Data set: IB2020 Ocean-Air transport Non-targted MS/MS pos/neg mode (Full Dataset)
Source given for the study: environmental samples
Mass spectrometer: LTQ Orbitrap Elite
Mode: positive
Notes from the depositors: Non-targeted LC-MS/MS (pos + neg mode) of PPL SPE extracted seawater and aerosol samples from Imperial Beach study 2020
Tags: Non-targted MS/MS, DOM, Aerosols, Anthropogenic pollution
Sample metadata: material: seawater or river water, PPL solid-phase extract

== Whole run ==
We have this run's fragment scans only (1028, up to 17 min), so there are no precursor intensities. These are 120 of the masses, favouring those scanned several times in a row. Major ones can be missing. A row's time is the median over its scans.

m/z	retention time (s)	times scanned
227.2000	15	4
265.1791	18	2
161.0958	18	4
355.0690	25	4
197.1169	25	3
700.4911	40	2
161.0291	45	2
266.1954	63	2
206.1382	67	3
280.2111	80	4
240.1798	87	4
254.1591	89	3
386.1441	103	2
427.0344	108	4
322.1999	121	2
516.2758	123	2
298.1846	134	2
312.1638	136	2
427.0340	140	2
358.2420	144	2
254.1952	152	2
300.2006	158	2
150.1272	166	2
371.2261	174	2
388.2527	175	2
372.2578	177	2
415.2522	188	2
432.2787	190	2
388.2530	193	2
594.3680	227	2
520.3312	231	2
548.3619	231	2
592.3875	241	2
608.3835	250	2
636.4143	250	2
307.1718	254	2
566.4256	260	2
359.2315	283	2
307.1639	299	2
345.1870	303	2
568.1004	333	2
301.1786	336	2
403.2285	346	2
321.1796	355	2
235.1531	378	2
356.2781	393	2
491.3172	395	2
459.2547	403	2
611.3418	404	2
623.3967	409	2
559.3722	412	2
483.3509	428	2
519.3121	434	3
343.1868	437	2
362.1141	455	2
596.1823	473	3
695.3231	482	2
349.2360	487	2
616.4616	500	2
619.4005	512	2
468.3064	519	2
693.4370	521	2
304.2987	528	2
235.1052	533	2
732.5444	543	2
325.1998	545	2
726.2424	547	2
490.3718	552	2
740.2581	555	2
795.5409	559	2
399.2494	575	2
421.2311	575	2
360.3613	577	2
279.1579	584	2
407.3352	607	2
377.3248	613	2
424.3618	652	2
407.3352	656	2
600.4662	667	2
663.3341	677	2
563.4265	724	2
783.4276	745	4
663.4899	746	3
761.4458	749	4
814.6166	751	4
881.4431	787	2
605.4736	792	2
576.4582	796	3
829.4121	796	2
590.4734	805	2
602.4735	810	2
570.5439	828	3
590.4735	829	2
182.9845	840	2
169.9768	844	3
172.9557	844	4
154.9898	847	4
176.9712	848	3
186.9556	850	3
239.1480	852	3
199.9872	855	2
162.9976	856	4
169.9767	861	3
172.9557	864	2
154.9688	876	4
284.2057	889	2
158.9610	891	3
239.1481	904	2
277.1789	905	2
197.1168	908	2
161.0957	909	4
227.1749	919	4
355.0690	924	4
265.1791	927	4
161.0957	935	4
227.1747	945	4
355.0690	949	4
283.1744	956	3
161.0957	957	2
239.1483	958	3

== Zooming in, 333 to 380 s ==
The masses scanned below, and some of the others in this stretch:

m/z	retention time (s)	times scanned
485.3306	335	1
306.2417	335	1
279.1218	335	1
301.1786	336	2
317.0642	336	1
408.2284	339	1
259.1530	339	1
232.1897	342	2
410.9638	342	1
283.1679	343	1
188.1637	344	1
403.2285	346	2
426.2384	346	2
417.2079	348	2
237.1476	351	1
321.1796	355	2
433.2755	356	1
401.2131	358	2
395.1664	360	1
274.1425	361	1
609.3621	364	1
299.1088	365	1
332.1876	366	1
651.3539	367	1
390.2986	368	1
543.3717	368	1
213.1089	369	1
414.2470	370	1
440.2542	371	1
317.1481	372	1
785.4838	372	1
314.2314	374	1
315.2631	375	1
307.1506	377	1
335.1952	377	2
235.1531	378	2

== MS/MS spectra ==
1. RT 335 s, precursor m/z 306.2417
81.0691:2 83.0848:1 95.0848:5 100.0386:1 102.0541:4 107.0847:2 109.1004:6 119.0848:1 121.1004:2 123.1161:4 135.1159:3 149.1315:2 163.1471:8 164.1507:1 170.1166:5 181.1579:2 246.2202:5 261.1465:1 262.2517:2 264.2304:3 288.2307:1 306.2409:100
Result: The ion is C19H32NO2+.
Peak assignments:
m/z 81.0691 C6H9+
m/z 83.0848 C6H11+
m/z 95.0848 C7H11+
m/z 100.0386 C4H6NO2+
m/z 102.0541 C4H8NO2+
m/z 107.0847 C8H11+
m/z 109.1004 C8H13+
m/z 119.0848 C9H11+
m/z 121.1004 C9H13+
m/z 123.1161 C9H15+
m/z 135.1159 C10H15+
m/z 149.1315 C11H17+
m/z 163.1471 C12H19+
m/z 170.1166 C9H16NO2+
m/z 181.1579 C12H21O+
m/z 246.2202 C17H28N+ (loss of C2H4O2)
m/z 262.2517 C18H32N+ (loss of CO2)
m/z 264.2304 C17H30NO+ (loss of C2H2O)
m/z 288.2307 C19H30NO+ (loss of H2O)
m/z 306.2409 C19H32NO2+ (precursor)

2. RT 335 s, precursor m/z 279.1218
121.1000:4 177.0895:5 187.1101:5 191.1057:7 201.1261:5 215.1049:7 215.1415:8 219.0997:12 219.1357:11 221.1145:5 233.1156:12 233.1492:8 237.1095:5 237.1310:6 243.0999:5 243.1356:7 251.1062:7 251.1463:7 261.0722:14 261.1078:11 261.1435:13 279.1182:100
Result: The ion is C15H19O5+. This scan alone may not settle the call.
Peak assignments:
m/z 121.1000 C9H13+
m/z 177.0895 C11H13O2+
m/z 187.1101 C13H15O+ (loss of C2H4O4)
m/z 191.1057 C12H15O2+ (loss of C3H4O3)
m/z 201.1261 C14H17O+ (loss of CH2O4)
m/z 215.1049 C14H15O2+ (loss of CH2O2 + H2O)
m/z 219.0997 C13H15O3+ (loss of C2H4O2)
m/z 233.1156 C14H17O3+ (loss of CH2O2)
m/z 237.1095 C13H17O4+ (loss of C2H2O)
m/z 243.0999 C15H15O3+ (loss of 2 H2O)
m/z 279.1182 C15H19O5+ (precursor)

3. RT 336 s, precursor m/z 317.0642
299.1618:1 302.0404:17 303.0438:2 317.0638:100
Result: The ion is C16H13O7+.
Peak assignments:
m/z 302.0404 C15H10O7+•
m/z 317.0638 C16H13O7+ (precursor)

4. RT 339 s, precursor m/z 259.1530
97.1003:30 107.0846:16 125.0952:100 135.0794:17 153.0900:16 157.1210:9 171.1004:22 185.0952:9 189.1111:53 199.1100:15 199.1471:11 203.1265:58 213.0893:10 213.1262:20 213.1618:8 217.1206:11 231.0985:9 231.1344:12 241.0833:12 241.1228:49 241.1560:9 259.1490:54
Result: The ion is C13H23O5+.
Peak assignments:
m/z 97.1003 C7H13+
m/z 107.0846 C8H11+
m/z 125.0952 C8H13O+
m/z 135.0794 C9H11O+
m/z 153.0900 C9H13O2+
m/z 157.1210 C9H17O2+
m/z 171.1004 C9H15O3+ (loss of C4H8O2)
m/z 189.1111 C9H17O4+ (loss of C4H6O)
m/z 203.1265 C10H19O4+ (loss of C3H4O)
m/z 259.1490 C13H23O5+ (precursor)

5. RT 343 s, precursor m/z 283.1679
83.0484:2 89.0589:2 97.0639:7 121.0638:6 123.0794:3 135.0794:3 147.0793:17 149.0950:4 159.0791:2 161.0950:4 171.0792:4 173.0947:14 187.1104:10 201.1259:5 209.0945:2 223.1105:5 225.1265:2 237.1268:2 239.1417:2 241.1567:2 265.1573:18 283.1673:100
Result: The ion is C19H23O2+.
Peak assignments:
m/z 83.0484 C5H7O+
m/z 97.0639 C6H9O+
m/z 121.0638 C8H9O+
m/z 123.0794 C8H11O+
m/z 135.0794 C9H11O+
m/z 147.0793 C10H11O+
m/z 149.0950 C10H13O+
m/z 159.0791 C11H11O+
m/z 161.0950 C11H13O+
m/z 171.0792 C12H11O+
m/z 173.0947 C12H13O+
m/z 187.1104 C13H15O+ (loss of C6H8O)
m/z 201.1259 C14H17O+ (loss of C5H6O)
m/z 209.0945 C15H13O+ (loss of C4H10O)
m/z 223.1105 C16H15O+ (loss of C3H8O)
m/z 225.1265 C16H17O+ (loss of C3H6O)
m/z 239.1417 C17H19O+ (loss of C2H4O)
m/z 241.1567 C17H21O+ (loss of C2H2O)
m/z 265.1573 C19H21O+ (loss of H2O)
m/z 283.1673 C19H23O2+ (precursor)

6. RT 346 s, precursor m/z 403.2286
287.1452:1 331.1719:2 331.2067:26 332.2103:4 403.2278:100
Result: C18H36NaO8+; most likely C18H36O8 as [M+Na]+. No structure assigned.
Ranked candidates for C18H36O8 [M+Na]+:
24% CCC(C)COCCOCCOCCOCCOCCOCCC(=O)O
23% CC(O)COC(C)COC(C)COC(C)COC(C)COCCC(=O)O
4% CCCCCOCCOCCOCCOCCOCCOCCC(=O)O
49% none of these
Peak assignments:
m/z 331.2067 C15H32NaO6+ (loss of C3H4O2)
m/z 403.2278 C18H36NaO8+ (precursor)

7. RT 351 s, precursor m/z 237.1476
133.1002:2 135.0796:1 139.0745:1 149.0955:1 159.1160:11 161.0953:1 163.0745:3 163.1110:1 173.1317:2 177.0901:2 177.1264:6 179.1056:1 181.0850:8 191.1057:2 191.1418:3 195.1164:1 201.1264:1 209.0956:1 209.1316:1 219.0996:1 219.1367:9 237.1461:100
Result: C14H21O3+; most likely C14H20O3 as [M+H]+. No structure assigned.
Peak assignments:
m/z 133.1002 C10H13+
m/z 135.0796 C9H11O+
m/z 139.0745 C8H11O2+ (loss of C6H10O)
m/z 149.0955 C10H13O+ (loss of C4H8O2)
m/z 159.1160 C12H15+ (loss of C2H6O3)
m/z 161.0953 C11H13O+ (loss of C3H8O2)
m/z 163.0745 C10H11O2+ (loss of C4H10O)
m/z 163.1110 C11H15O+ (loss of C3H6O2)
m/z 173.1317 C13H17+ (loss of CH2O2 + H2O)
m/z 177.0901 C11H13O2+ (loss of C3H8O)
m/z 177.1264 C12H17O+ (loss of C2H4O2)
m/z 179.1056 C11H15O2+ (loss of C3H6O)
m/z 181.0850 C10H13O3+ (loss of C4H8)
m/z 191.1057 C12H15O2+ (loss of C2H6O)
m/z 191.1418 C13H19O+ (loss of CH2O2)
m/z 201.1264 C14H17O+ (loss of 2 H2O)
m/z 219.1367 C14H19O2+ (loss of H2O)
m/z 237.1461 C14H21O3+ (precursor)

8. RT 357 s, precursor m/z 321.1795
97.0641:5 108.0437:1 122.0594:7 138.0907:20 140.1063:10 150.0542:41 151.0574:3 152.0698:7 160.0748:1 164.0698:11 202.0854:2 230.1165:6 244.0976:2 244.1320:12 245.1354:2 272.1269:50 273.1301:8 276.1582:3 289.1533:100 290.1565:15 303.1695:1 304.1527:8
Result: C17H25N2O4+; most likely C17H24N2O4 as [M+H]+. No structure assigned.
Peak assignments:
m/z 97.0641 C6H9O+
m/z 122.0594 C7H8NO+
m/z 138.0907 C8H12NO+
m/z 140.1063 C8H14NO+
m/z 150.0542 C8H8NO2+
m/z 152.0698 C8H10NO2+
m/z 164.0698 C9H10NO2+
m/z 230.1165 C14H16NO2+ (loss of C3H9NO2)
m/z 244.1320 C15H18NO2+ (loss of C2H7NO2)
m/z 272.1269 C16H18NO3+
m/z 289.1533 C16H21N2O3+ (loss of CH4O)
m/z 304.1527 C17H22NO4+ (loss of NH3)

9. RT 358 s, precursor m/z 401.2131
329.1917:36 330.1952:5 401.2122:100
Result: C18H34NaO8+; most likely C18H34O8 as [M+Na]+. No structure assigned.
Peak assignments:
m/z 329.1917 C15H30NaO6+ (loss of C3H4O2)
m/z 401.2122 C18H34NaO8+ (precursor)

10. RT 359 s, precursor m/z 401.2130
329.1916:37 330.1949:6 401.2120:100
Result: C18H34NaO8+; most likely C18H34O8 as [M+Na]+. No structure assigned.
Peak assignments:
m/z 329.1916 C15H30NaO6+ (loss of C3H4O2)
m/z 401.2120 C18H34NaO8+ (precursor)

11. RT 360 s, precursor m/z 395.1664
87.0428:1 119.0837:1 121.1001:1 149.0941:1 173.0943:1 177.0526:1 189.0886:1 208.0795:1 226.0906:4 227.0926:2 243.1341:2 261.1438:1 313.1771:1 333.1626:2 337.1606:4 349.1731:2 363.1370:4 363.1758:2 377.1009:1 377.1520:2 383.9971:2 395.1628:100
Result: Ion formula probably C18H28NaO8+. This scan alone may not settle the call.

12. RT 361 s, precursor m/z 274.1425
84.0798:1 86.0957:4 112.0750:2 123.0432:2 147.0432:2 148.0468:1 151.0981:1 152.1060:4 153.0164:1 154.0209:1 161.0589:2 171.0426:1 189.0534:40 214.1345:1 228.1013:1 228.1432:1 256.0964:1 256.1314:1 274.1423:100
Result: Tentatively O=C(C=CC=Cc1ccc(O)c(O)c1)N1CCCCC1 (C16H19NO3, [M+H]+).
Ranked candidates for C16H19NO3 [M+H]+:
65% O=C(C=CC=Cc1ccc(O)c(O)c1)N1CCCCC1
35% none of these
Peak assignments:
m/z 86.0957 C5H12N+
m/z 112.0750 C6H10NO+
m/z 123.0432 C7H7O2+
m/z 147.0432 C9H7O2+
m/z 152.1060 C9H14NO+
m/z 161.0589 C10H9O2+
m/z 189.0534 C11H9O3+ (loss of C5H11N)
m/z 274.1423 C16H20NO3+ (precursor)

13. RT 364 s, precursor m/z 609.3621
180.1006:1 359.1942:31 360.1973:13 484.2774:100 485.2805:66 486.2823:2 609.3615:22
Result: Ion formula probably C34H49N4O6+.
Peak assignments:
m/z 359.1942 C20H27N2O4+
m/z 484.2774 C27H38N3O5+
m/z 609.3615 C34H49N4O6+ (precursor)

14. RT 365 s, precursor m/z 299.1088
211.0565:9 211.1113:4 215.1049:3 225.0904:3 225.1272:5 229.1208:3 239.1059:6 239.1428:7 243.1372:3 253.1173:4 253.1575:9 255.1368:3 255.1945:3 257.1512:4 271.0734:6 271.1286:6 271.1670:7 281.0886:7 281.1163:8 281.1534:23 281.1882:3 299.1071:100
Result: Likely calcium adduct ion: CaC12H23N2O2S+.

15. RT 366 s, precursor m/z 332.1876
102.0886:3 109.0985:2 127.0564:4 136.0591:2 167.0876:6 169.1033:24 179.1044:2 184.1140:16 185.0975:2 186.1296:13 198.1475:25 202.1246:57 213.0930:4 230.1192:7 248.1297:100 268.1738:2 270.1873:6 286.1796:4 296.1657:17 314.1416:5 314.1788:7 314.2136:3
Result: C16H30NO4S+; most likely C16H29NO4S as [M+H]+. No structure assigned.
Peak assignments:
m/z 167.0876 C10H15S+
m/z 169.1033 C10H17S+
m/z 184.1140 C10H18NS+
m/z 186.1296 C10H20NS+
m/z 198.1475 C11H20NO2+
m/z 202.1246 C10H20NOS+
m/z 213.0930 C11H17O2S+
m/z 230.1192 C11H20NO2S+
m/z 248.1297 C11H22NO3S+ (loss of C5H8O)
m/z 270.1873 C15H28NOS+ (loss of CH2O3)
m/z 296.1657 C16H26NO2S+ (loss of 2 H2O)

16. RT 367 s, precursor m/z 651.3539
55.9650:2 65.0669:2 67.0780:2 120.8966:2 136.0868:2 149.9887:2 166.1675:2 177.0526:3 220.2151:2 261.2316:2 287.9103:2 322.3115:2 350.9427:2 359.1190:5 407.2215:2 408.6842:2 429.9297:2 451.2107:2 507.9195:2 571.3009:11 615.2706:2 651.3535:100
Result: The ion is C29H56NaO14+. Another ion of the same compound would help confirm this.

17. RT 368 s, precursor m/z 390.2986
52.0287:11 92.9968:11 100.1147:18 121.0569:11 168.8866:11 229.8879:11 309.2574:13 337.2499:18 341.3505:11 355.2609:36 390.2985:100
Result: The ion is C24H40NO3+.

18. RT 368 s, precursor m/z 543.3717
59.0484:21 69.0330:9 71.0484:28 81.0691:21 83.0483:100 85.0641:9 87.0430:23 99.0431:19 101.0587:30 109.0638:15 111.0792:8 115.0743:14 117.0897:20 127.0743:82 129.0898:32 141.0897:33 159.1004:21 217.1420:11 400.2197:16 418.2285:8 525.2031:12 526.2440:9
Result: C26H55O11+; most likely C26H54O11 as [M+H]+. No structure assigned.
Peak assignments:
m/z 59.0484 C3H7O+
m/z 69.0330 C4H5O+
m/z 71.0484 C4H7O+
m/z 81.0691 C6H9+
m/z 83.0483 C5H7O+
m/z 85.0641 C5H9O+
m/z 87.0430 C4H7O2+
m/z 99.0431 C5H7O2+
m/z 101.0587 C5H9O2+
m/z 109.0638 C7H9O+
m/z 111.0792 C7H11O+
m/z 115.0743 C6H11O2+
m/z 117.0897 C6H13O2+
m/z 127.0743 C7H11O2+
m/z 129.0898 C7H13O2+
m/z 141.0897 C8H13O2+
m/z 159.1004 C8H15O3+
m/z 217.1420 C11H21O4+

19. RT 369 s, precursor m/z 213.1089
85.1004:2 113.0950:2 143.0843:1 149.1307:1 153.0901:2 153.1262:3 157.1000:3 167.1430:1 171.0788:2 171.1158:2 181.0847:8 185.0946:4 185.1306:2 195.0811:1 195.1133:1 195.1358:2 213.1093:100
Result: The ion is C9H18NaO4+. Another ion of the same compound would help confirm this.

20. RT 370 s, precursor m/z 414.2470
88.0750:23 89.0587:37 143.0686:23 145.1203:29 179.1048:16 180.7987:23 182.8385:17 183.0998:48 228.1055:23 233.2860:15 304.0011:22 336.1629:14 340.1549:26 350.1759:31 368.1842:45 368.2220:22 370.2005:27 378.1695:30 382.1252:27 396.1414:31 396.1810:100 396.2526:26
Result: Low-mass fragments fit 89.0587 C4H9O2+, 88.0750 C4H10NO+. Possible markers: 89.0587 (polyethylene glycol unit). Formula: undetermined. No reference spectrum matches.

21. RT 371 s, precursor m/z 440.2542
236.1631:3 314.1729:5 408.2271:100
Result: Ion formula probably C25H39KNO3+. Another ion of the same compound would help confirm this.
Peak assignments:
m/z 408.2271 C24H35KNO2+ (loss of CH4O)

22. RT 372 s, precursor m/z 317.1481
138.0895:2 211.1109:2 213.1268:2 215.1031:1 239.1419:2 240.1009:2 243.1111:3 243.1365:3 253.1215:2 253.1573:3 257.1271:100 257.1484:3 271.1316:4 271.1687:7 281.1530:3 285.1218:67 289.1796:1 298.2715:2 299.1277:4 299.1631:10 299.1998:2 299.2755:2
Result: C17H21N2O4+; most likely C17H20N2O4 as [M+H]+. No structure assigned.
Ranked candidates for C17H20N2O4 [M+H]+:
14% C=CC1=C(C)C(=CC2=C(C)C(CCC(=O)OC)C(=O)N2)NC1=O (in silico)
4% CCC1=C(C=C2NC(=O)C(C=CC(=O)OC)=C2C)NC(=O)C1C (in silico)
82% none of these
Peak assignments:
m/z 257.1271 C15H17N2O2+ (loss of C2H4O2)
m/z 285.1218 C16H17N2O3+ (loss of CH4O)

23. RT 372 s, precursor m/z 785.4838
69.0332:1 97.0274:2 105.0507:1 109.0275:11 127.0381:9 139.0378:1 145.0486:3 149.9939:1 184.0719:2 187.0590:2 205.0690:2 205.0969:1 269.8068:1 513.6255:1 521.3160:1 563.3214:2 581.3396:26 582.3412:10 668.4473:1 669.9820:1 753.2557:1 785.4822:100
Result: Low-mass fragments fit 145.0486 C6H9O4+, 139.0378 C7H7O3+, 127.0381 C6H7O3+, 109.0275 C6H5O2+, 97.0274 C5H5O2+. Formula: undetermined. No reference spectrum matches.

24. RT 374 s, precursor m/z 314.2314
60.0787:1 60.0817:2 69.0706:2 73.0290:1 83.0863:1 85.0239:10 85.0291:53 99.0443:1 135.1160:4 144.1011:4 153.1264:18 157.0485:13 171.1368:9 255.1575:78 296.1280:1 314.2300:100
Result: Level 3: CAR 10:1 | C17H31NO4 | [M+H]+. The chain is known only by its carbons and double bonds.
Peak assignments:
m/z 135.1160 C10H15+
m/z 144.1011 C7H14NO2+
m/z 153.1264 C10H17O+
m/z 157.0485 C7H9O4+
m/z 171.1368 C10H19O2+
m/z 255.1575 C14H23O4+ (loss of C3H9N)
m/z 314.2300 C17H32NO4+ (precursor)

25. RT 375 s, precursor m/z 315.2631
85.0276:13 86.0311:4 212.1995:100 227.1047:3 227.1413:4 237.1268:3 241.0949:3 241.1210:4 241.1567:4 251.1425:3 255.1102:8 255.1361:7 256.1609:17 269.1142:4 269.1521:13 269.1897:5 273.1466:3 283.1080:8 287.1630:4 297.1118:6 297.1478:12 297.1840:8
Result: Tentatively 2-[3-(decanoylamino)propyl-dimethylazaniumyl]acetate, CCCCCCCCCC(=O)NCCC[N+](C)(C)CC(=O)[O-] (C17H34N2O3, [M+H]+).
Ranked candidates for C17H34N2O3 [M+H]+:
69% 2-[3-(decanoylamino)propyl-dimethylazaniumyl]acetate, CCCCCCCCCC(=O)NCCC[N+](C)(C)CC(=O)[O-]
31% none of these
Peak assignments:
m/z 85.0276 C4H5O2+
m/z 212.1995 C13H26NO+

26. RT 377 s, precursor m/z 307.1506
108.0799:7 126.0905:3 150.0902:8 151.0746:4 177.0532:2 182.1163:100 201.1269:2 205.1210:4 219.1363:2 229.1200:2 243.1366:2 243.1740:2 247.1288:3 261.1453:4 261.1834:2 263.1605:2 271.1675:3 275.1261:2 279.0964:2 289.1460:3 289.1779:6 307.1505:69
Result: Ion formula probably C15H24NaO5+. This scan alone may not settle the call.

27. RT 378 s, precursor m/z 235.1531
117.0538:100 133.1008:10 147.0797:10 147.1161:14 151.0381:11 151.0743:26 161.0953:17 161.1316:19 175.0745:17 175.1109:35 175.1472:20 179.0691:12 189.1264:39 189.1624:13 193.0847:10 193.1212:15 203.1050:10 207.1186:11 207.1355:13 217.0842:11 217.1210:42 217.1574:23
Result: C11H23O5+; most likely C11H22O5 as [M+H]+. No structure assigned.

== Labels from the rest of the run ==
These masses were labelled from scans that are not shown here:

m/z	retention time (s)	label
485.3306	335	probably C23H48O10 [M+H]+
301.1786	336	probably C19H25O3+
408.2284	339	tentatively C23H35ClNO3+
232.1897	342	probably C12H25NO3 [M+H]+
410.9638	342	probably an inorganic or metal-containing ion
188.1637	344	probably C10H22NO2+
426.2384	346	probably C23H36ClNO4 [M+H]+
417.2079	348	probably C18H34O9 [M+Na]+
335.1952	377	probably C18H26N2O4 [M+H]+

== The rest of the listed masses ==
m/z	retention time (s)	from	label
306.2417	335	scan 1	C19H32NO2+
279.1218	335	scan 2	probably C15H19O5+
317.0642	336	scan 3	C16H13O7+
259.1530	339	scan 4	C13H23O5+
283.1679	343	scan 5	C19H23O2+
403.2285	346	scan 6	probably C18H36O8 [M+Na]+
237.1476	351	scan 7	probably C14H20O3 [M+H]+
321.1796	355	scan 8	probably C17H24N2O4 [M+H]+
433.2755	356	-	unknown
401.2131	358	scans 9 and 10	probably C18H34O8 [M+Na]+
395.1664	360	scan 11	tentatively C18H28NaO8+
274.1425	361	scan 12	tentatively O=C(C=CC=Cc1ccc(O)c(O)c1)N1CCCCC1, C16H19NO3 [M+H]+
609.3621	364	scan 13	tentatively C34H49N4O6+
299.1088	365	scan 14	probably a calcium adduct ion
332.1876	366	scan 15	probably C16H29NO4S [M+H]+
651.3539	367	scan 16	probably C29H56NaO14+
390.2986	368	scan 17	probably C24H40NO3+
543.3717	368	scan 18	probably C26H54O11 [M+H]+
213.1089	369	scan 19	probably C9H18NaO4+
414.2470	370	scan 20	unknown
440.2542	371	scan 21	tentatively C25H39KNO3+
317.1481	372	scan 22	probably C17H20N2O4 [M+H]+
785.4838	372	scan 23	unknown
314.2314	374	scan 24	CAR 10:1, C17H31NO4 [M+H]+
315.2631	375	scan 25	tentatively 2-[3-(decanoylamino)propyl-dimethylazaniumyl]acetate, C17H34N2O3 [M+H]+, usually a lab contaminant
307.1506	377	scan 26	tentatively C15H24NaO5+
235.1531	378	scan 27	probably C11H22O5 [M+H]+